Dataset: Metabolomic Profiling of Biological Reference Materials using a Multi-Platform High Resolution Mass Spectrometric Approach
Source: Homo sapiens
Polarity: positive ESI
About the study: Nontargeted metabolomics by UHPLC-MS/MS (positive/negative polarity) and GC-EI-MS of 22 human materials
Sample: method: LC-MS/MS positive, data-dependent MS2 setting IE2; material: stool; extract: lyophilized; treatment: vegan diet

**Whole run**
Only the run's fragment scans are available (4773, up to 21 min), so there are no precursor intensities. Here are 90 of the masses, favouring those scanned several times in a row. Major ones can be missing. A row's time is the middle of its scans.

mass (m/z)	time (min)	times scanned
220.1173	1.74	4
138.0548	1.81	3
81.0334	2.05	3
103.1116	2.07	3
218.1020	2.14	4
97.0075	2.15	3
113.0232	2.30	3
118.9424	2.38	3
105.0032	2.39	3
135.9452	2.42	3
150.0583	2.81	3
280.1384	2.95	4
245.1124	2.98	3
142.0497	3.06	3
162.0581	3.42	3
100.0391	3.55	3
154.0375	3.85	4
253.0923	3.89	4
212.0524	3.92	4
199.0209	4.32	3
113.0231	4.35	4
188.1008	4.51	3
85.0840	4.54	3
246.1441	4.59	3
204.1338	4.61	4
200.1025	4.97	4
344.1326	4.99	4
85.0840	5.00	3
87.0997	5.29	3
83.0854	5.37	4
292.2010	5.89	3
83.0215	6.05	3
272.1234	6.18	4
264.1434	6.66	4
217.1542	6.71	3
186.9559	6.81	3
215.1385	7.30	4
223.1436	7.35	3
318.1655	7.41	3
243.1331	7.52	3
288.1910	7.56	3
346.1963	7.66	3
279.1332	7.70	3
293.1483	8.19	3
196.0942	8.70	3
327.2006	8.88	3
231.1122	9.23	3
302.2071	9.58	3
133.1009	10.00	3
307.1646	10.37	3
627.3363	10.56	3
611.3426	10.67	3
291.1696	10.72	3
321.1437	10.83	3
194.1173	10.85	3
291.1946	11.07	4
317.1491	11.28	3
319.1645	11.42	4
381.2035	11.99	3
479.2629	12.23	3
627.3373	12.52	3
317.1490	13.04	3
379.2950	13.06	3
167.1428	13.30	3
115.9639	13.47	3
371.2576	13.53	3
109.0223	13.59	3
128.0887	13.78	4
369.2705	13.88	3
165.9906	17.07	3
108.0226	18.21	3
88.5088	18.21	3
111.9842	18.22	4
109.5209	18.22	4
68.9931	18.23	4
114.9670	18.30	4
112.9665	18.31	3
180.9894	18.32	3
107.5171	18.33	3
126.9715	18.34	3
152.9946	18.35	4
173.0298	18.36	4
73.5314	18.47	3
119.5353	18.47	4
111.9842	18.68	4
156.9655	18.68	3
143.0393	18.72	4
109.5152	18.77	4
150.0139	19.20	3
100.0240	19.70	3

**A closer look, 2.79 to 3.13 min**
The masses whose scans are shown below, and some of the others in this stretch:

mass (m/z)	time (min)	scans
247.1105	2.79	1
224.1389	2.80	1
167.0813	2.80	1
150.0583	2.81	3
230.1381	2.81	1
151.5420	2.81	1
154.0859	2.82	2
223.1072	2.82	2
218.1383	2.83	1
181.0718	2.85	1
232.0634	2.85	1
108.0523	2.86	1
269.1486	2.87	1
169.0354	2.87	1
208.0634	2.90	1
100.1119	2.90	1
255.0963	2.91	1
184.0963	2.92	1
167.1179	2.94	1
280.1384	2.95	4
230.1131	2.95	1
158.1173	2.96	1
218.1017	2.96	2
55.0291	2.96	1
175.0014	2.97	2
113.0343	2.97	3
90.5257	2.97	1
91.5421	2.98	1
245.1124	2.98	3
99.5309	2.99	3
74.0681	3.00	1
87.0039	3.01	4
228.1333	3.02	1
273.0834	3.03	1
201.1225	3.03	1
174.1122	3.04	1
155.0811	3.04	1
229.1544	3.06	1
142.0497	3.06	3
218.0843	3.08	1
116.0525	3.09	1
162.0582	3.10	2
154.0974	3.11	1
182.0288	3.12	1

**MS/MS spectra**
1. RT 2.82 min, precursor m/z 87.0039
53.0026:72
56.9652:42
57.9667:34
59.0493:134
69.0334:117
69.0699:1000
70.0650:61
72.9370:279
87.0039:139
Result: Formula: undetermined. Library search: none.

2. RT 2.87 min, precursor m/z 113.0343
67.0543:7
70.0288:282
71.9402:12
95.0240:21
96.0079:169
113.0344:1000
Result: [M+H]+ of C4H4N2O2; probably Uracil, O=c1cc[nH]c(=O)[nH]1 or a near isomer. (p = 0.80). Likely class: Diazines.
Structure candidates for C4H4N2O2 [M+H]+, most likely first:
  Uracil, O=c1cc[nH]c(=O)[nH]1 0.40
  other 0.60
Fragment ions:
  113.0344: C4H5N2O2+ precursor
  96.0079: C4H2NO2+ (loss of NH3)
  95.0240: C4H3N2O+ (loss of H2O)
  70.0288: C3H4NO+ (loss of HNCO)

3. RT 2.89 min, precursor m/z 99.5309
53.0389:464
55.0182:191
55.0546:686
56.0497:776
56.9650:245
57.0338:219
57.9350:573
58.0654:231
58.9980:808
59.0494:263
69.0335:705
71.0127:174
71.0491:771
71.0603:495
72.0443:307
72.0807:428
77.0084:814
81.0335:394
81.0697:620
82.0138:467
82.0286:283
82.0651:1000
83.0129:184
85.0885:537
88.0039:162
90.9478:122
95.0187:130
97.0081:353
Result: Formula: undetermined. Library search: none.

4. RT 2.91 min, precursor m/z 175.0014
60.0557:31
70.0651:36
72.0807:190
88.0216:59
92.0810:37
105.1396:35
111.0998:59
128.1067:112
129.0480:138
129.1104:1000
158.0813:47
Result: Composition C5H4KN4O+; not identified further. Another ion of the same compound would help confirm this. Some main peaks are unassigned, so the spectrum may be mixed.

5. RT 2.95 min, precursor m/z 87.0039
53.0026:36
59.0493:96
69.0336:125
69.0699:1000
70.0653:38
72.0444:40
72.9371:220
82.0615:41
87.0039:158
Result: Formula: undetermined. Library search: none.

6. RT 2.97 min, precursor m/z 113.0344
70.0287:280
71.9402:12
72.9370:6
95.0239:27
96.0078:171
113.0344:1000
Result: Likely Uracil, O=c1cc[nH]c(=O)[nH]1 (C4H4N2O2, [M+H]+). (p = 0.80). Likely class: Diazines.
Structure candidates for C4H4N2O2 [M+H]+, most likely first:
  Uracil, O=c1cc[nH]c(=O)[nH]1 0.80
  other 0.20
Fragment ions:
  113.0344: C4H5N2O2+ precursor
  96.0078: C4H2NO2+ (loss of NH3)
  95.0239: C4H3N2O+ (loss of H2O)
  70.0287: C3H4NO+ (loss of HNCO)

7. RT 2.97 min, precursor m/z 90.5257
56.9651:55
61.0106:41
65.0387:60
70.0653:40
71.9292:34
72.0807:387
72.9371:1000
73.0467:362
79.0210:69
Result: Formula: undetermined. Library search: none.

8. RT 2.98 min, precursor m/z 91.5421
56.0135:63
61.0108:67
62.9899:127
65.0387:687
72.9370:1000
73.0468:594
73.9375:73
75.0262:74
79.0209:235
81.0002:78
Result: Formula: undetermined. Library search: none.

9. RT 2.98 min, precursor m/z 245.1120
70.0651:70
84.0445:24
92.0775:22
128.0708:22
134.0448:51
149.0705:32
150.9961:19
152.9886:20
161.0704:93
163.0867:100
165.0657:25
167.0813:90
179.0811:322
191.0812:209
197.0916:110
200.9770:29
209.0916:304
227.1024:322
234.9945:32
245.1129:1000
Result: C10H17N2O5+; most likely C10H16N2O5 as [M+H]+. No structure assigned. (p = 0.97).
Structure candidates for C10H16N2O5 [M+H]+, most likely first:
  OCC(O)Cc1cnc(C(O)C(O)CO)cn1 0.06
  1-[6-(3,3-dihydroxypropyl)pyrazin-2-yl]propane-1,2,3-triol, OCC(O)C(O)c1cncc(CCC(O)O)n1 0.05
  other 0.89
Fragment ions:
  245.1129: C10H17N2O5+ precursor
  227.1024: C10H15N2O4+ (loss of H2O)
  209.0916: C10H13N2O3+ (loss of 2 H2O)
  197.0916: C9H13N2O3+ (loss of CH4O2)
  191.0812: C10H11N2O2+ (loss of 3 H2O)
  179.0811: C9H11N2O2+
  167.0813: C8H11N2O2+ (loss of C2H6O3)
  165.0657: C8H9N2O2+
  163.0867: C9H11N2O+
  161.0704: C9H9N2O+
  149.0705: C8H9N2O+
  134.0448: C4H8NO4+
  128.0708: C6H10NO2+
  84.0445: C4H6NO+
  70.0651: C4H8N+

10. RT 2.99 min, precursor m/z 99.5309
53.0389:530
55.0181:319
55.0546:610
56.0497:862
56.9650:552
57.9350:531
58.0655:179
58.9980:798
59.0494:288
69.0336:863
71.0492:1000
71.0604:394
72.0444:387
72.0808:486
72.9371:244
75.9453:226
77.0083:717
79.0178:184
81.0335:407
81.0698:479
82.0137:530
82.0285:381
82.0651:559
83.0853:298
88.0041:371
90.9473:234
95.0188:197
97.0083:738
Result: Formula: undetermined. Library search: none.

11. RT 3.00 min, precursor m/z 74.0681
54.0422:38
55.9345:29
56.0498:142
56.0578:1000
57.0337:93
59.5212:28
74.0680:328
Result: Composition C4H9O+; not identified further. The selected precursor is its M+1 isotope peak.

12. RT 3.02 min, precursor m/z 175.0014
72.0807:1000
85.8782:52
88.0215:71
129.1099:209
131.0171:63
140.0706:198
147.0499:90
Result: Tentative composition C5H4KN4O+. Another ion of the same compound would help confirm this. Some main peaks are unassigned, so the spectrum may be mixed.

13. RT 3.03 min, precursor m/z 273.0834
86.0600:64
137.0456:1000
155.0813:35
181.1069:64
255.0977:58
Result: Possibly a dimer of the ion at 137.0456. Low-mass fragments fit 137.0456 C5H5N4O+, 86.0600 C4H8NO+. Formula: undetermined. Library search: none.

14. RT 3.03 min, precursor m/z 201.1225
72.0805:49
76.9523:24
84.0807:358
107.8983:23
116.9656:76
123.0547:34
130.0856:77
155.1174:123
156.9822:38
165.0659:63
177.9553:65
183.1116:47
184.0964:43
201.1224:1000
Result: C9H17N2O3+; most likely C9H16N2O3 as [M+H]+. No structure assigned. (p = 0.76). Likely class: Carboxylic acids and derivatives.
Structure candidates for C9H16N2O3 [M+H]+, most likely first:
  2-(piperidine-2-carbonylamino)propanoic acid, CC(NC(=O)C1CCCCN1)C(=O)O 0.10
  other 0.90
Fragment ions:
  201.1224: C9H17N2O3+ precursor
  184.0964: C9H14NO3+ (loss of NH3)
  183.1116: C9H15N2O2+ (loss of H2O)
  155.1174: C8H15N2O+ (loss of CH2O2)
  130.0856: C6H12NO2+ (loss of C3H5NO)
  123.0547: C6H7N2O+
  84.0807: C5H10N+
  72.0805: C4H10N+

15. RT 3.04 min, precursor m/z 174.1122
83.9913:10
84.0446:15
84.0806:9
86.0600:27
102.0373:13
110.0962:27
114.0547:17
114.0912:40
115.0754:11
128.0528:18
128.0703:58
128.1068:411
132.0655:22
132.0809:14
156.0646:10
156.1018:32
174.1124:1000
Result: C8H16NO3+; most likely C8H15NO3 as [M+H]+. No structure assigned. (p = 0.71).
Structure candidates for C8H15NO3 [M+H]+, most likely first:
  3-methyl-2-(2-oxopropylamino)butanoic acid, CC(=O)CNC(C(=O)O)C(C)C 0.14
  N-acetyl-l-leucine, CC(=O)NC(CC(C)C)C(=O)O 0.05
  other 0.81
Fragment ions:
  174.1124: C8H16NO3+ precursor
  156.1018: C8H14NO2+ (loss of H2O)
  132.0655: C5H10NO3+ (loss of C3H6)
  128.1068: C7H14NO+ (loss of CH2O2)
  128.0703: C6H10NO2+ (loss of C2H6O)
  114.0912: C6H12NO+ (loss of C2H4O2)
  114.0547: C5H8NO2+ (loss of C3H8O)
  110.0962: C7H12N+ (loss of CH2O2 + H2O)
  86.0600: C4H8NO+ (loss of C4H8O2)

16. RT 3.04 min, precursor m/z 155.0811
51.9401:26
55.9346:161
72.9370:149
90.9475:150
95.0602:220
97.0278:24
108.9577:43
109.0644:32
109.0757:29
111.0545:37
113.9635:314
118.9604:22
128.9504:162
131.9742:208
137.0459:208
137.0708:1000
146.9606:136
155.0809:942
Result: C7H11N2O2+; most likely C7H10N2O2 as [M+H]+. No structure assigned.

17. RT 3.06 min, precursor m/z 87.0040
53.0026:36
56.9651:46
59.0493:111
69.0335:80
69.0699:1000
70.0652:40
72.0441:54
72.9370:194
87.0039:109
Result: Formula: undetermined. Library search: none.

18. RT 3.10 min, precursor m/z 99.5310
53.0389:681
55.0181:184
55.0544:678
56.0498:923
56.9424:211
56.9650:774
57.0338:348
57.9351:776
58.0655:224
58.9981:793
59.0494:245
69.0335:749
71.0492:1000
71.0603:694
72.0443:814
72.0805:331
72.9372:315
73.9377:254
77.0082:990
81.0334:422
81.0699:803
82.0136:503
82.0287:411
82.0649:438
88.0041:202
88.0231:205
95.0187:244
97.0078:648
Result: Formula: undetermined. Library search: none.

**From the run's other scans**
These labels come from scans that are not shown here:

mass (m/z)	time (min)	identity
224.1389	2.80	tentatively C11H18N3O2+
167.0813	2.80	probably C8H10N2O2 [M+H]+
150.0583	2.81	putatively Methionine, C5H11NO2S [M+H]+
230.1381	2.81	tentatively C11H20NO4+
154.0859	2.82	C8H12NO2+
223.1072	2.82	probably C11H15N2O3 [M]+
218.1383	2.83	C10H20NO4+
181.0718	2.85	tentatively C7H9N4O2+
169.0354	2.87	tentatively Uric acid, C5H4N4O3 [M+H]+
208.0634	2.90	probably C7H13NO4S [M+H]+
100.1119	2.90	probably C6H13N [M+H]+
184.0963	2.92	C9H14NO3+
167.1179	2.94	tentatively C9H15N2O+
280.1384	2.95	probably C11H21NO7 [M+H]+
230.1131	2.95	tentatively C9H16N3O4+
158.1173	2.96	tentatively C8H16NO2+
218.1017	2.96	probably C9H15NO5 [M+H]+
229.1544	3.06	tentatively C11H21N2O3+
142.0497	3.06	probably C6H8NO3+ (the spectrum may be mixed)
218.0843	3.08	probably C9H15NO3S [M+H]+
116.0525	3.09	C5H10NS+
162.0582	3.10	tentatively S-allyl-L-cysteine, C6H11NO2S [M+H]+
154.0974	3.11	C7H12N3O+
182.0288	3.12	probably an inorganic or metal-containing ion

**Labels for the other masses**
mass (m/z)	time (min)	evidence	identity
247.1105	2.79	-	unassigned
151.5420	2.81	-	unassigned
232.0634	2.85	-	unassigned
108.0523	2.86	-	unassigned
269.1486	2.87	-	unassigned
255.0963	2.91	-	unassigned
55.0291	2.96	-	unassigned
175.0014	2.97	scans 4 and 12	probably C5H4KN4O+ (the spectrum may be mixed)
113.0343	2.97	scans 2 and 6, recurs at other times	likely Uracil or an isomer, C4H4N2O2 [M+H]+ (perhaps background, or a peak's tail)
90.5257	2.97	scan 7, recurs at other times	unassigned (perhaps background, or a peak's tail)
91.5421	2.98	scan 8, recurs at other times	unassigned (perhaps background, or a peak's tail)
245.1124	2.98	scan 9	probably C10H16N2O5 [M+H]+
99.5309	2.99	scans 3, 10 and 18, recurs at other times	unassigned (perhaps background, or a peak's tail)
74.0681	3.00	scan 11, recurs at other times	perhaps an isotope peak of C4H9O+ (perhaps background, or a peak's tail)
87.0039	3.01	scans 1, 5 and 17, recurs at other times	unassigned (perhaps background, or a peak's tail)
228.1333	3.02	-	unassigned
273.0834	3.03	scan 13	unassigned
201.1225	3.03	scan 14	probably C9H16N2O3 [M+H]+
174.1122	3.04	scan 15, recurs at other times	probably C8H15NO3 [M+H]+ (perhaps background, or a peak's tail)
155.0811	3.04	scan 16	probably C7H10N2O2 [M+H]+